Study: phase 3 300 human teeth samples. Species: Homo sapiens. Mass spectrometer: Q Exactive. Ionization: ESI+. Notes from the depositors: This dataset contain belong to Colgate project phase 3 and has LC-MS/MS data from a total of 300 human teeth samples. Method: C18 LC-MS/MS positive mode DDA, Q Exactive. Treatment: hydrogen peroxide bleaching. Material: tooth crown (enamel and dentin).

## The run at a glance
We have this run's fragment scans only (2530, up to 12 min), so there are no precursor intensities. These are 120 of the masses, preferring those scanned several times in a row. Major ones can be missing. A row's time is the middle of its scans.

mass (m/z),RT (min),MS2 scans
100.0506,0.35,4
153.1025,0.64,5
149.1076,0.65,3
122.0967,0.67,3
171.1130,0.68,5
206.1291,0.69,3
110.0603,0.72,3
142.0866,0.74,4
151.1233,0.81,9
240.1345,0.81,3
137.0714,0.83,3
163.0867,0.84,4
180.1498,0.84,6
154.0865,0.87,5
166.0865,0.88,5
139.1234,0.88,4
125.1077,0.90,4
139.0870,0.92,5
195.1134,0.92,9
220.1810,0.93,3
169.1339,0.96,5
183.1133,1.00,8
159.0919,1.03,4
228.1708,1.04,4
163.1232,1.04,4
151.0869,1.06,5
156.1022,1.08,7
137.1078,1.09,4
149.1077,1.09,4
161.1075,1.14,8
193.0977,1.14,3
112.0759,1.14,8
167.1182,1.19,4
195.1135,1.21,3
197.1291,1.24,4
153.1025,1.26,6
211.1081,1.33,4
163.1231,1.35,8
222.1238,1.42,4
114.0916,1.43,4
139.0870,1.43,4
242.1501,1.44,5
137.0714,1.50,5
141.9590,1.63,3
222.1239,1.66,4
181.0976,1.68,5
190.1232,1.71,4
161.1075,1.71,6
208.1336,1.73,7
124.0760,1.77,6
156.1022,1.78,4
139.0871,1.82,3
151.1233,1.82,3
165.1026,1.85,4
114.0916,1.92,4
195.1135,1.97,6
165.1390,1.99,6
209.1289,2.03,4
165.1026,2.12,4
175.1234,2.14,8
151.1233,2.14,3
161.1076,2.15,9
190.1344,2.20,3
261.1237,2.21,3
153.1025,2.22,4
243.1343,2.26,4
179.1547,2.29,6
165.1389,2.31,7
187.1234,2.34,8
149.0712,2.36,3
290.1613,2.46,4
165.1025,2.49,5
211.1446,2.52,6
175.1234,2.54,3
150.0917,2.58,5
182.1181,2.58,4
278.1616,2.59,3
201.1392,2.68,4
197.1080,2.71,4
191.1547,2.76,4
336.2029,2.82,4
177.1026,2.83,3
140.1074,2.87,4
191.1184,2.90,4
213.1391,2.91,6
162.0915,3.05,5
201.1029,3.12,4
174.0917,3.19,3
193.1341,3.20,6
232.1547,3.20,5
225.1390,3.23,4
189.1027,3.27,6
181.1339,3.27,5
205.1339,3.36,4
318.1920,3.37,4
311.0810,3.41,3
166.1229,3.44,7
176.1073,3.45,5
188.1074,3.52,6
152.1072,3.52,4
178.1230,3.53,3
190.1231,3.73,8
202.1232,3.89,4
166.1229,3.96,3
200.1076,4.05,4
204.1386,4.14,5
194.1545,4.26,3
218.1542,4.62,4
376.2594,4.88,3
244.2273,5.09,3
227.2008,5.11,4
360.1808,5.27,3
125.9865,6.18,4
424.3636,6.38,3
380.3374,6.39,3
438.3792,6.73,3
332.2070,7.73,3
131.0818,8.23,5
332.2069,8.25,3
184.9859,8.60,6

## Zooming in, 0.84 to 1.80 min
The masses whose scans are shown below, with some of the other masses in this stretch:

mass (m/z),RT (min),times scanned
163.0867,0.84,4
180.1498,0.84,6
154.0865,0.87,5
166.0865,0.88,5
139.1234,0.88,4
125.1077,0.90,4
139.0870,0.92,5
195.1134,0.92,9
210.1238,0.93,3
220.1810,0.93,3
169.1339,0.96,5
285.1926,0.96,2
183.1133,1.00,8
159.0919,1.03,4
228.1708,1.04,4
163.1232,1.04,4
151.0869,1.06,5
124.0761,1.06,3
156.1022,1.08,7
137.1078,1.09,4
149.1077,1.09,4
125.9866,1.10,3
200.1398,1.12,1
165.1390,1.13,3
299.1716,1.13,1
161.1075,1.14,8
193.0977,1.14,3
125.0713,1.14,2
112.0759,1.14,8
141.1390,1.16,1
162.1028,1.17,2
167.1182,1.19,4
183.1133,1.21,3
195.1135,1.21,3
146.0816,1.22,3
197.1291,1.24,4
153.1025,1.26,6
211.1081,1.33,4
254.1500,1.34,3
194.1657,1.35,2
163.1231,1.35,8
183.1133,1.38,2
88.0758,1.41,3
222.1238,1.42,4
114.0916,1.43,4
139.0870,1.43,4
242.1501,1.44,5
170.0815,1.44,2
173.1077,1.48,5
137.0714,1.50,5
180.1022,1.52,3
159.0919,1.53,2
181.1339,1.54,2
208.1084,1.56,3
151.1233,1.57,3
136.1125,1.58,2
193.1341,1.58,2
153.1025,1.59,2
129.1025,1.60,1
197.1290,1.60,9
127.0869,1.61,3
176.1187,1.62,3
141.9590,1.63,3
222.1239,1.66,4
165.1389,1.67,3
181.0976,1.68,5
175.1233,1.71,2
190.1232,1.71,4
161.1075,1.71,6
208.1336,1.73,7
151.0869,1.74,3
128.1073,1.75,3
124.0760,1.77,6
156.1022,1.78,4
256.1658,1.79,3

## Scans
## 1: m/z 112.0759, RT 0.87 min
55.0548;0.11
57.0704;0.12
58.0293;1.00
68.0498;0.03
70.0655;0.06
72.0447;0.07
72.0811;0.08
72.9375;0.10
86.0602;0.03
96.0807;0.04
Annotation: Composition C6H10NO+; not identified further. Confidence 1.00.
Peak assignments: 72.0447 = C3H6NO+ (C3H4 lost); 70.0655 = C4H8N+ (C2H2O lost); 58.0293 = C2H4NO+ (C4H6 lost); 57.0704 = C4H9+ (C2HNO lost); 55.0548 = C4H7+ (C2H3NO lost)

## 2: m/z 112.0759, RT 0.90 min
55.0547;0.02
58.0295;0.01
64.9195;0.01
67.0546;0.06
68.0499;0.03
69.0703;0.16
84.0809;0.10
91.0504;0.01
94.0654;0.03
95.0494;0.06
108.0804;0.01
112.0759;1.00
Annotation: Composition C6H10NO+; not identified further. Confidence 1.00.
Peak assignments: 112.0759 = C6H10NO+ precursor; 95.0494 = C6H7O+ (NH3 lost); 94.0654 = C6H8N+ (H2O lost); 84.0809 = C5H10N+ (CO lost); 69.0703 = C5H9+ (HNCO lost); 68.0499 = C4H6N+ (C2H4O lost); 67.0546 = C5H7+ (CH3NO lost); 58.0295 = C2H4NO+ (C4H6 lost); 55.0547 = C4H7+ (C2H3NO lost)

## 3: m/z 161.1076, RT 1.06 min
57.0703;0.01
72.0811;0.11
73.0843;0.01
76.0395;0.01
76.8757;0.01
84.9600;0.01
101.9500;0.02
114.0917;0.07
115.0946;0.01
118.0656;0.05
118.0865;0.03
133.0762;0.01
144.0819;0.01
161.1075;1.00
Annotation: Ion C10H13N2+, likely [M+H]+ of C10H12N2; structure open. Confidence 0.76.
Peak assignments: 161.1075 = C10H13N2+ precursor; 144.0819 = C10H10N+ (NH3 lost); 133.0762 = C8H9N2+ (C2H4 lost); 118.0656 = C8H8N+ (C2H5N lost); 72.0811 = C4H10N+ (C6H3N lost); 57.0703 = C4H9+ (C6H4N2 lost)
Candidates for C10H12N2 [M+H]+, with the chance of each: 0.24 tolazoline, c1ccc(CC2=NCCN2)cc1; 0.06 2-(4-methylphenyl)-4,5-dihydro-1H-imidazole, Cc1ccc(C2=NCCN2)cc1; 0.70 other

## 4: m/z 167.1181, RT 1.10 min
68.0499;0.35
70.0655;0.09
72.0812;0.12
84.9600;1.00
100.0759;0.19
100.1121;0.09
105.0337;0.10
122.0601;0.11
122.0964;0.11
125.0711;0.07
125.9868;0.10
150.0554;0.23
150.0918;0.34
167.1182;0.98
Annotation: Ion C9H15N2O+, likely [M+H]+ of C9H14N2O; structure open.

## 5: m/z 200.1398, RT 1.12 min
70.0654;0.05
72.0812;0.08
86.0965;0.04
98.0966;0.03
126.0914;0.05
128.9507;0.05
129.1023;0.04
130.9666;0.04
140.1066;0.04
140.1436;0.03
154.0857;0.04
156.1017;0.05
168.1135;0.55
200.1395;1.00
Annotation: Ion formula probably C9H18N3O2+. This ion alone may not settle the call. Confidence 0.68.
Peak assignments: 200.1395 = C9H18N3O2+ precursor; 168.1135 = C8H14N3O+ (CH4O lost); 156.1017 = C8H14NO2+ (CH4N2 lost); 154.0857 = C8H12NO2+ (CH6N2 lost); 140.1066 = C8H14NO+ (CH4N2O lost); 129.1023 = C6H13N2O+ (C3H5NO lost); 126.0914 = C7H12NO+ (C2H6N2O lost); 98.0966 = C6H12N+ (C3H6N2O2 lost); 86.0965 = C5H12N+ (C4H6N2O2 lost); 72.0812 = C4H10N+ (C5H8N2O2 lost); 70.0654 = C4H8N+ (C5H10N2O2 lost)

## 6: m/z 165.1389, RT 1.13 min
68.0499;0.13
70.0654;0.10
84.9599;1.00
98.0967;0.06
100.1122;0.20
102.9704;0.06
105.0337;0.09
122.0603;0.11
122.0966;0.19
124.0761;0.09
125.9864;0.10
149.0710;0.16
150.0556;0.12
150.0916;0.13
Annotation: Composition C10H17N2+; not identified further. A better scan would help confirm this. Some main peaks are unassigned, so the spectrum may be mixed.

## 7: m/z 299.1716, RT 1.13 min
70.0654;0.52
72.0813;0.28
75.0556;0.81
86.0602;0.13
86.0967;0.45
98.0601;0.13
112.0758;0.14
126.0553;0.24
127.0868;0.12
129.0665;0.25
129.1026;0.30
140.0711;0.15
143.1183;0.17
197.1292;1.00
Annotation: Ion C13H23N4O4+, likely [M+H]+ of C13H22N4O4; structure open. Confidence 0.85.
Peak assignments: 197.1292 = C10H17N2O2+ (C3H6N2O2 lost); 143.1183 = C7H15N2O+ (C6H8N2O3 lost); 140.0711 = C7H10NO2+ (C6H13N3O2 lost); 129.1026 = C6H13N2O+ (C7H10N2O3 lost); 129.0665 = C5H9N2O2+ (C8H14N2O2 lost); 127.0868 = C6H11N2O+ (C7H12N2O3 lost); 126.0553 = C6H8NO2+ (C7H15N3O2 lost); 112.0758 = C6H10NO+ (C7H13N3O3 lost); 98.0601 = C5H8NO+; 86.0967 = C5H12N+; 86.0602 = C4H8NO+; 75.0556 = C2H7N2O+; 72.0813 = C4H10N+; 70.0654 = C4H8N+

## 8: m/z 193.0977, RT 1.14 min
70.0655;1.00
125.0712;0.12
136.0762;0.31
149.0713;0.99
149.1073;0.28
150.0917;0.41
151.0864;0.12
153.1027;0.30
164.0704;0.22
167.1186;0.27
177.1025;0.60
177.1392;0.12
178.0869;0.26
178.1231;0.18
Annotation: Ion formula probably C10H13N2O2+. A better scan would help confirm this. Confidence 0.89.
Peak assignments: 164.0704 = C9H10NO2+ (CH3N lost); 151.0864 = C8H11N2O+ (C2H2O lost); 150.0917 = C9H12NO+ (HNCO lost); 149.1073 = C9H13N2+ (CO2 lost); 149.0713 = C8H9N2O+ (C2H4O lost); 136.0762 = C8H10NO+ (C2H3NO lost); 125.0712 = C6H9N2O+ (C4H4O lost); 70.0655 = C4H8N+ (C6H5NO2 lost)

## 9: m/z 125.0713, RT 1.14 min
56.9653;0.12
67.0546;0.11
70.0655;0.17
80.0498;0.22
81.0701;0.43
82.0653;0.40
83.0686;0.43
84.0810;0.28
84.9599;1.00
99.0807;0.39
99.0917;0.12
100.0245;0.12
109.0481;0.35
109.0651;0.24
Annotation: Composition C6H9N2O+; not identified further. A better scan would help confirm this. Some main peaks are unassigned, so the spectrum may be mixed.

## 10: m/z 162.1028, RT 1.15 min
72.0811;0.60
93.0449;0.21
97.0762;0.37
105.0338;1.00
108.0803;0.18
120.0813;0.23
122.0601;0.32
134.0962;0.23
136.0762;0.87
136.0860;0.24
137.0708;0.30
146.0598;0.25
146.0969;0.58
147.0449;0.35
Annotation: Ion formula probably C9H12N3+. A better scan would help confirm this. Some main peaks are unassigned, so the spectrum may be mixed.

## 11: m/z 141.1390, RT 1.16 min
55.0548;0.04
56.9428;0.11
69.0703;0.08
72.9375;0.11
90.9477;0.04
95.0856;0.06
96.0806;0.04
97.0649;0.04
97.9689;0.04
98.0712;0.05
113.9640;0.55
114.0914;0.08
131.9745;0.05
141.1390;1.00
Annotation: Ion formula probably C8H17N2+. The call may need more than this one scan.

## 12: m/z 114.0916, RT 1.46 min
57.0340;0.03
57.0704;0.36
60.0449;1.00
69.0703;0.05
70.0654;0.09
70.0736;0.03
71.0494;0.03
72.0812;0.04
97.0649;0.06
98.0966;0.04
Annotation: Composition C6H12NO+; not identified further. Confidence 1.00.
Peak assignments: 97.0649 = C6H9O+ (NH3 lost); 72.0812 = C4H10N+ (C2H2O lost); 70.0654 = C4H8N+ (C2H4O lost); 69.0703 = C5H9+ (CH3NO lost); 60.0449 = C2H6NO+ (C4H6 lost); 57.0704 = C4H9+ (C2H3NO lost)

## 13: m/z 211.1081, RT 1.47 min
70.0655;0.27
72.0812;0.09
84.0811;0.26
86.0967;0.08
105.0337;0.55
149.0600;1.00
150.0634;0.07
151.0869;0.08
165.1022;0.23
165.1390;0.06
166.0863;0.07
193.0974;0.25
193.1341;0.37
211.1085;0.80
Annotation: Composition C10H15N2O3+; not identified further. Confidence 0.99.
Peak assignments: 211.1085 = C10H15N2O3+ precursor; 193.0974 = C10H13N2O2+ (H2O lost); 166.0863 = C9H12NO2+ (CH3NO lost); 165.1022 = C9H13N2O+ (CH2O2 lost); 151.0869 = C8H11N2O+ (C2H4O2 lost); 149.0600 = C9H9O2+ (CH6N2O lost); 105.0337 = C7H5O+ (C3H10N2O2 lost); 86.0967 = C5H12N+ (C5H3NO3 lost); 84.0811 = C5H10N+ (C5H5NO3 lost); 72.0812 = C4H10N+ (C6H5NO3 lost); 70.0655 = C4H8N+ (C6H7NO3 lost)

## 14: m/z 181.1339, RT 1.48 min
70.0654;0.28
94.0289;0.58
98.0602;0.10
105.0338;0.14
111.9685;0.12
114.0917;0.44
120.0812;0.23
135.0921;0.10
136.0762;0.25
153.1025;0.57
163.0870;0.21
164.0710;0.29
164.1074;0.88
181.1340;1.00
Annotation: Ion C10H17N2O+, likely [M+H]+ of C10H16N2O; structure open. Confidence 0.72.
Peak assignments: 181.1340 = C10H17N2O+ precursor; 164.1074 = C10H14NO+ (NH3 lost); 153.1025 = C8H13N2O+ (C2H4 lost); 136.0762 = C8H10NO+ (C2H7N lost); 135.0921 = C8H11N2+ (C2H6O lost); 120.0812 = C8H10N+ (C2H7NO lost); 114.0917 = C6H12NO+ (C4H5N lost); 98.0602 = C5H8NO+ (C5H9N lost); 94.0289 = C5H4NO+ (C5H13N lost); 70.0654 = C4H8N+ (C6H9NO lost)

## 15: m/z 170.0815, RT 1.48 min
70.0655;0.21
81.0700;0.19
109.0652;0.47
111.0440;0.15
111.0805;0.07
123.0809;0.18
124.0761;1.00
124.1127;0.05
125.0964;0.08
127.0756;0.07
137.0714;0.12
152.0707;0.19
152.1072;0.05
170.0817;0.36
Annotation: Ion C8H12NO3+, likely [M+H]+ of C8H11NO3; structure open. Confidence 0.91.
Peak assignments: 170.0817 = C8H12NO3+ precursor; 152.0707 = C8H10NO2+ (H2O lost); 127.0756 = C7H11O2+ (HNCO lost); 124.0761 = C7H10NO+ (CH2O2 lost); 111.0805 = C7H11O+ (CHNO2 lost); 111.0440 = C6H7O2+ (C2H5NO lost); 109.0652 = C7H9O+ (CH3NO2 lost); 81.0700 = C6H9+ (C2H3NO3 lost); 70.0655 = C4H8N+ (C4H4O3 lost)

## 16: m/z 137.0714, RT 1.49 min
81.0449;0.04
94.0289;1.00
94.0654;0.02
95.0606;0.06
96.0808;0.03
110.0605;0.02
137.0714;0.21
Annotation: Composition C7H9N2O+; not identified further. Confidence 0.98.
Peak assignments: 137.0714 = C7H9N2O+ precursor; 95.0606 = C5H7N2+ (C2H2O lost); 94.0289 = C5H4NO+ (C2H5N lost)

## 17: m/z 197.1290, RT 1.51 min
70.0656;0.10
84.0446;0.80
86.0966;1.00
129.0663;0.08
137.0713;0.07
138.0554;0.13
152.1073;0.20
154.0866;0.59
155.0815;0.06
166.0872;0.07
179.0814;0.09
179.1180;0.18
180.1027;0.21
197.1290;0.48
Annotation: Composition C10H17N2O2+; not identified further. Confidence 0.99.
Peak assignments: 197.1290 = C10H17N2O2+ precursor; 180.1027 = C10H14NO2+ (NH3 lost); 179.1180 = C10H15N2O+ (H2O lost); 166.0872 = C9H12NO2+ (CH5N lost); 155.0815 = C7H11N2O2+ (C3H6 lost); 154.0866 = C8H12NO2+ (C2H5N lost); 152.1073 = C9H14NO+ (CH3NO lost); 138.0554 = C7H8NO2+ (C3H9N lost); 137.0713 = C7H9N2O+ (C3H8O lost); 129.0663 = C5H9N2O2+ (C5H8 lost); 86.0966 = C5H12N+ (C5H5NO2 lost); 84.0446 = C4H6NO+ (C6H11NO lost); 70.0656 = C4H8N+ (C6H9NO2 lost)

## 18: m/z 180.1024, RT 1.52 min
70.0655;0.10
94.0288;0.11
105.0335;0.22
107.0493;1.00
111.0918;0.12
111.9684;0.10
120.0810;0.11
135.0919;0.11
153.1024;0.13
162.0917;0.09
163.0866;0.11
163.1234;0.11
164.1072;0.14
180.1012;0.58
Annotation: Composition C10H14NO2+; not identified further. Confidence 1.00.
Peak assignments: 180.1012 = C10H14NO2+ precursor; 162.0917 = C10H12NO+ (H2O lost); 120.0810 = C8H10N+ (C2H4O2 lost); 107.0493 = C7H7O+ (C3H7NO lost); 105.0335 = C7H5O+ (C3H9NO lost); 94.0288 = C5H4NO+ (C5H10O lost); 70.0655 = C4H8N+ (C6H6O2 lost)

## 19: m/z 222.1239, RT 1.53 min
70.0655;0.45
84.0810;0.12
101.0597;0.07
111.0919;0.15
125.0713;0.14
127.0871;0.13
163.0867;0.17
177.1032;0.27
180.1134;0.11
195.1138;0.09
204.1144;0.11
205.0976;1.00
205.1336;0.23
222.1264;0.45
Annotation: Ion C11H16N3O2+, likely [M+H]+ of C11H15N3O2; structure open. Confidence 0.78.
Peak assignments: 222.1264 = C11H16N3O2+ precursor; 205.0976 = C11H13N2O2+ (NH3 lost); 204.1144 = C11H14N3O+ (H2O lost); 195.1138 = C10H15N2O2+ (HCN lost); 180.1134 = C9H14N3O+ (C2H2O lost); 177.1032 = C10H13N2O+ (CH3NO lost); 163.0867 = C9H11N2O+ (C2H5NO lost); 127.0871 = C6H11N2O+ (C5H5NO lost); 125.0713 = C6H9N2O+ (C5H7NO lost); 111.0919 = C6H11N2+ (C5H5NO2 lost); 101.0597 = C5H9O2+ (C6H7N3 lost); 84.0810 = C5H10N+ (C6H6N2O2 lost); 70.0655 = C4H8N+ (C7H8N2O2 lost)

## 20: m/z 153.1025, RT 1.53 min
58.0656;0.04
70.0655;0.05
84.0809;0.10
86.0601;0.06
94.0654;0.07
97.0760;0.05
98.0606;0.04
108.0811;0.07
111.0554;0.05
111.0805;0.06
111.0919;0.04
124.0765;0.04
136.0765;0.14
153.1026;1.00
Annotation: Composition C8H13N2O+; not identified further. Confidence 1.00.
Peak assignments: 153.1026 = C8H13N2O+ precursor; 136.0765 = C8H10NO+ (NH3 lost); 124.0765 = C7H10NO+ (CH3N lost); 111.0919 = C6H11N2+ (C2H2O lost); 111.0805 = C7H11O+ (CH2N2 lost); 111.0554 = C5H7N2O+ (C3H6 lost); 108.0811 = C7H10N+ (CH3NO lost); 98.0606 = C5H8NO+ (C3H5N lost); 97.0760 = C5H9N2+ (C3H4O lost); 94.0654 = C6H8N+ (C2H5NO lost); 86.0601 = C4H8NO+ (C4H5N lost); 84.0809 = C5H10N+ (C3H3NO lost); 70.0655 = C4H8N+ (C4H5NO lost); 58.0656 = C3H8N+ (C5H5NO lost)

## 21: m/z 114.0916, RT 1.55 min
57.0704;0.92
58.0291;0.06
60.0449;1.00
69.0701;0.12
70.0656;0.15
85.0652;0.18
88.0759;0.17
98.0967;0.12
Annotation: Composition C6H12NO+; not identified further. Confidence 1.00.
Peak assignments: 88.0759 = C4H10NO+ (C2H2 lost); 85.0652 = C5H9O+ (CH3N lost); 70.0656 = C4H8N+ (C2H4O lost); 69.0701 = C5H9+ (CH3NO lost); 60.0449 = C2H6NO+ (C4H6 lost); 58.0291 = C2H4NO+ (C4H8 lost); 57.0704 = C4H9+ (C2H3NO lost)

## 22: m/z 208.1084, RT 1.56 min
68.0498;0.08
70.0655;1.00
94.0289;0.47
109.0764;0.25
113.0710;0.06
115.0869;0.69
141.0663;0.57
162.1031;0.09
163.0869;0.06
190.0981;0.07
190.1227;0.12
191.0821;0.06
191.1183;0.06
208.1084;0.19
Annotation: Ion C10H14N3O2+, likely [M+H]+ of C10H13N3O2; structure open. Confidence 0.88. Class: Carboxylic acids and derivatives.
Peak assignments: 208.1084 = C10H14N3O2+ precursor; 191.0821 = C10H11N2O2+ (NH3 lost); 190.0981 = C10H12N3O+ (H2O lost); 163.0869 = C9H11N2O+ (CH3NO lost); 162.1031 = C9H12N3+ (CH2O2 lost); 141.0663 = C6H9N2O2+ (C4H5N lost); 115.0869 = C5H11N2O+ (C5H3NO lost); 113.0710 = C5H9N2O+ (C5H5NO lost); 109.0764 = C6H9N2+ (C4H5NO2 lost); 94.0289 = C5H4NO+ (C5H10N2O lost); 70.0655 = C4H8N+ (C6H6N2O2 lost); 68.0498 = C4H6N+ (C6H8N2O2 lost)
Candidates for C10H13N3O2 [M+H]+, with the chance of each: 0.35 N-(2-oxopiperidin-3-yl)-1H-pyrrole-2-carboxamide, O=C(NC1CCCNC1=O)c1ccc[nH]1; 0.07 1-(1H-pyrrole-2-carbonyl)pyrrolidine-2-carboxamide, NC(=O)C1CCCN1C(=O)c1ccc[nH]1; 0.58 other

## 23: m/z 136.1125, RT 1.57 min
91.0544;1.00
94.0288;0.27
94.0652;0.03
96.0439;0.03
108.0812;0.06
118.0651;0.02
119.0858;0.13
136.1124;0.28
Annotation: Composition C9H14N+; not identified further. Confidence 1.00. Class: Benzene and substituted derivatives.
Peak assignments: 136.1124 = C9H14N+ precursor; 119.0858 = C9H11+ (NH3 lost); 108.0812 = C7H10N+ (C2H4 lost); 91.0544 = C7H7+ (C2H7N lost)

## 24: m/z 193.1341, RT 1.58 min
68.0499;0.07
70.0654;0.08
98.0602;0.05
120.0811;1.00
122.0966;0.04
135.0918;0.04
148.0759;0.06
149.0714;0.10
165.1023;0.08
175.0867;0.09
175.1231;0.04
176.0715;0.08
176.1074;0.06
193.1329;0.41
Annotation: Composition C11H17N2O+; not identified further. Confidence 0.91.
Peak assignments: 193.1329 = C11H17N2O+ precursor; 176.1074 = C11H14NO+ (NH3 lost); 165.1023 = C9H13N2O+ (C2H4 lost); 149.0714 = C8H9N2O+ (C3H8 lost); 148.0759 = C9H10NO+ (C2H7N lost); 135.0918 = C8H11N2+ (C3H6O lost); 122.0966 = C8H12N+ (C3H5NO lost); 120.0811 = C8H10N+ (C3H7NO lost); 98.0602 = C5H8NO+ (C6H9N lost); 70.0654 = C4H8N+ (C7H9NO lost); 68.0499 = C4H6N+ (C7H11NO lost)

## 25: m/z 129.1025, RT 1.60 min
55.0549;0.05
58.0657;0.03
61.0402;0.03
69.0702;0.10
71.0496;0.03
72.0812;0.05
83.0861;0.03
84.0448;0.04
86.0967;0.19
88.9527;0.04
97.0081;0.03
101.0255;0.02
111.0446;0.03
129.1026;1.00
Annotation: Composition C6H13N2O+; not identified further. Confidence 1.00.
Peak assignments: 129.1026 = C6H13N2O+ precursor; 86.0967 = C5H12N+ (HNCO lost); 84.0448 = C4H6NO+ (C2H7N lost); 72.0812 = C4H10N+ (C2H3NO lost); 71.0496 = C4H7O+ (C2H6N2 lost); 69.0702 = C5H9+ (CH4N2O lost); 58.0657 = C3H8N+ (C3H5NO lost); 55.0549 = C4H7+ (C2H6N2O lost)

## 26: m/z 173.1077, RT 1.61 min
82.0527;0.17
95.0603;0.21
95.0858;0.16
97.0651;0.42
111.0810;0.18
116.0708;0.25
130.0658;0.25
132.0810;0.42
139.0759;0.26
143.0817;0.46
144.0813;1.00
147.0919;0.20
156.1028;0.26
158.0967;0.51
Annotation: Composition C11H13N2+; not identified further. Confidence 0.92.
Peak assignments: 147.0919 = C9H11N2+ (C2H2 lost); 144.0813 = C10H10N+ (CH3N lost); 132.0810 = C9H10N+ (C2H3N lost); 130.0658 = C9H8N+ (C2H5N lost); 95.0858 = C7H11+ (C4H2N2 lost); 95.0603 = C5H7N2+ (C6H6 lost)

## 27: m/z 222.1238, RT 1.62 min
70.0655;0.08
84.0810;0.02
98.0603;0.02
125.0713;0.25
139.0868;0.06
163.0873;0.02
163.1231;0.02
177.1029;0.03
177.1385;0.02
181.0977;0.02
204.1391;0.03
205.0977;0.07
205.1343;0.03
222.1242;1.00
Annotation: Composition C11H16N3O2+; not identified further. Confidence 1.00.
Peak assignments: 222.1242 = C11H16N3O2+ precursor; 205.0977 = C11H13N2O2+ (NH3 lost); 181.0977 = C9H13N2O2+ (C2H3N lost); 177.1029 = C10H13N2O+ (CH3NO lost); 163.1231 = C10H15N2+ (CHNO2 lost); 163.0873 = C9H11N2O+ (C2H5NO lost); 139.0868 = C7H11N2O+ (C4H5NO lost); 125.0713 = C6H9N2O+ (C5H7NO lost); 98.0603 = C5H8NO+ (C6H8N2O lost); 84.0810 = C5H10N+ (C6H6N2O2 lost); 70.0655 = C4H8N+ (C7H8N2O2 lost)

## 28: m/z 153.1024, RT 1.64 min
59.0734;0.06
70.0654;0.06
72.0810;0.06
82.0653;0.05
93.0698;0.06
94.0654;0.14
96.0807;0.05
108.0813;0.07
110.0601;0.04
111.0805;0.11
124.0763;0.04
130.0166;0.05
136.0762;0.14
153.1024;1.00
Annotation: Composition C8H13N2O+; not identified further. Confidence 1.00.
Peak assignments: 153.1024 = C8H13N2O+ precursor; 136.0762 = C8H10NO+ (NH3 lost); 124.0763 = C7H10NO+ (CH3N lost); 111.0805 = C7H11O+ (CH2N2 lost); 110.0601 = C6H8NO+ (C2H5N lost); 108.0813 = C7H10N+ (CH3NO lost); 96.0807 = C6H10N+ (C2H3NO lost); 94.0654 = C6H8N+ (C2H5NO lost); 93.0698 = C7H9+ (CH4N2O lost); 82.0653 = C5H8N+ (C3H5NO lost); 72.0810 = C4H10N+ (C4H3NO lost); 70.0654 = C4H8N+ (C4H5NO lost)

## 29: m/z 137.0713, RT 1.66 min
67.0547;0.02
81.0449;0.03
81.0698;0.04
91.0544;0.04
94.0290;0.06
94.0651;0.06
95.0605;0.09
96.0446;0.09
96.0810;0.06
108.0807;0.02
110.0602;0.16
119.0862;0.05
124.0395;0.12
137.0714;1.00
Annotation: Composition C7H9N2O+; not identified further. Confidence 0.98.
Peak assignments: 137.0714 = C7H9N2O+ precursor; 110.0602 = C6H8NO+ (HCN lost); 96.0446 = C5H6NO+ (C2H3N lost); 95.0605 = C5H7N2+ (C2H2O lost); 94.0651 = C6H8N+ (HNCO lost); 94.0290 = C5H4NO+ (C2H5N lost); 81.0698 = C6H9+ (CN2O lost); 81.0449 = C4H5N2+ (C3H4O lost); 67.0547 = C5H7+ (C2H2N2O lost)

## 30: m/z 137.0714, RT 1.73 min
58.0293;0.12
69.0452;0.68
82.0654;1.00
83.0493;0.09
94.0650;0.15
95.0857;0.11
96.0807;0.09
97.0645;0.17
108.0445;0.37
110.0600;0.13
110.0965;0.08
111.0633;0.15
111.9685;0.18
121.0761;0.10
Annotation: Composition C7H9N2O+; not identified further. Confidence 0.93.
Peak assignments: 110.0600 = C6H8NO+ (HCN lost); 108.0445 = C6H6NO+ (CH3N lost); 97.0645 = C6H9O+ (CN2 lost); 94.0650 = C6H8N+ (HNCO lost); 83.0493 = C5H7O+ (C2H2N2 lost); 82.0654 = C5H8N+ (C2HNO lost); 69.0452 = C3H5N2+ (C4H4O lost); 58.0293 = C2H4NO+ (C5H5N lost)

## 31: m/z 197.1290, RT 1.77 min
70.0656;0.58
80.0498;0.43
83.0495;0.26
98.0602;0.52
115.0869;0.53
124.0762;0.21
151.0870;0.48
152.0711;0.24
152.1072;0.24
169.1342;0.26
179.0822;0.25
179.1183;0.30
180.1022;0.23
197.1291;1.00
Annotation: Ion formula probably C10H17N2O2+. Confidence 0.84.
Peak assignments: 197.1291 = C10H17N2O2+ precursor; 180.1022 = C10H14NO2+ (NH3 lost); 179.1183 = C10H15N2O+ (H2O lost); 169.1342 = C9H17N2O+ (CO lost); 152.1072 = C9H14NO+ (CH3NO lost); 152.0711 = C8H10NO2+ (C2H7N lost); 151.0870 = C8H11N2O+ (C2H6O lost); 124.0762 = C7H10NO+ (C3H7NO lost); 115.0869 = C5H11N2O+ (C5H6O lost); 98.0602 = C5H8NO+ (C5H9NO lost); 83.0495 = C5H7O+ (C5H10N2O lost); 80.0498 = C5H6N+ (C5H11NO2 lost); 70.0656 = C4H8N+ (C6H9NO2 lost)

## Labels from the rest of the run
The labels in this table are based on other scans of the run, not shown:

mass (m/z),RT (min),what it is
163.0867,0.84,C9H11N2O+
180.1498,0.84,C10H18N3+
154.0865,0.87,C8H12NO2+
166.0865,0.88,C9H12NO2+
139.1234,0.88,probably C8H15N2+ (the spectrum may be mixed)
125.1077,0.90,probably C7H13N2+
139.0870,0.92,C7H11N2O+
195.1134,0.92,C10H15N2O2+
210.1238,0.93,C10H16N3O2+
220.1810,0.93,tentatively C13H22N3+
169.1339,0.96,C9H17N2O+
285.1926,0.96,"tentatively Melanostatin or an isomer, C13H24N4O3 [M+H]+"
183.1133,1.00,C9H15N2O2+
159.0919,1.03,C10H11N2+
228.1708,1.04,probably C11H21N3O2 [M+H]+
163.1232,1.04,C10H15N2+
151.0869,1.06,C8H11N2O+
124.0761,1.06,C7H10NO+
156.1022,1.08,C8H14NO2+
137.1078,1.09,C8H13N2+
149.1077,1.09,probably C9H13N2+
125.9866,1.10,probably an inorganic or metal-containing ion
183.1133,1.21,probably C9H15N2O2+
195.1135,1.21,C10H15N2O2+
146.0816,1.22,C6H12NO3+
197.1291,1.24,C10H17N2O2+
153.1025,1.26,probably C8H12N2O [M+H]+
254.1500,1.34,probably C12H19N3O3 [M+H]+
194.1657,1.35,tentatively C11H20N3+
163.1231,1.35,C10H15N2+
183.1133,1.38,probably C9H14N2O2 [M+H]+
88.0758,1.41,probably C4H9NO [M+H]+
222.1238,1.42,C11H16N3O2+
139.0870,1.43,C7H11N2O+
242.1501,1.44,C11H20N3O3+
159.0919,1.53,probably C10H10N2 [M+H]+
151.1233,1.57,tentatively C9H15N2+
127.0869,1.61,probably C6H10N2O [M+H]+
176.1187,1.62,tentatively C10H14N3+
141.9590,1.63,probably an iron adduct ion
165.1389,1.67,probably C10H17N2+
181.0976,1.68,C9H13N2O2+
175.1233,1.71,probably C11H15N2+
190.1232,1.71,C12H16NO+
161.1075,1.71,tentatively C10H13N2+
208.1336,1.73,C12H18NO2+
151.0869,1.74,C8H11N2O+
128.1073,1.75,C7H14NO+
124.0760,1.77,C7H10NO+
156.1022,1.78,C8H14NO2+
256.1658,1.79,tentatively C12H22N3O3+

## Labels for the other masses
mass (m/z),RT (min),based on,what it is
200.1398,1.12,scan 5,tentatively C9H18N3O2+
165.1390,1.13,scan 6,probably C10H17N2+ (the spectrum may be mixed)
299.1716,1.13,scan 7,probably C13H22N4O4 [M+H]+
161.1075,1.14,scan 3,probably C10H12N2 [M+H]+
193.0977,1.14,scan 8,tentatively C10H13N2O2+
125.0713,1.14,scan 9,probably C6H9N2O+ (the spectrum may be mixed)
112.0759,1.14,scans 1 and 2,C6H10NO+
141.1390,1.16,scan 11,tentatively C8H17N2+
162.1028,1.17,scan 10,tentatively C9H12N3+ (the spectrum may be mixed)
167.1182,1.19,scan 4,probably C9H14N2O [M+H]+
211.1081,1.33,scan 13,C10H15N2O3+
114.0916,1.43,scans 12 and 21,C6H12NO+
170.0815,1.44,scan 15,probably C8H11NO3 [M+H]+
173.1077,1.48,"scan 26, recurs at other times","C11H13N2+ (perhaps background, or a peak's tail)"
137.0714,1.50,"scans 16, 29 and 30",C7H9N2O+
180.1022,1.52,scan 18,C10H14NO2+
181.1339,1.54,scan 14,probably C10H16N2O [M+H]+
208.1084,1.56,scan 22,probably C10H13N3O2 [M+H]+
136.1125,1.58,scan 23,C9H14N+
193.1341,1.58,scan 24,C11H17N2O+
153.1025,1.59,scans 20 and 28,C8H13N2O+
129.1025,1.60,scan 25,C6H13N2O+
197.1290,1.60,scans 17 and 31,C10H17N2O2+
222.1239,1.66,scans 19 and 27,probably C11H15N3O2 [M+H]+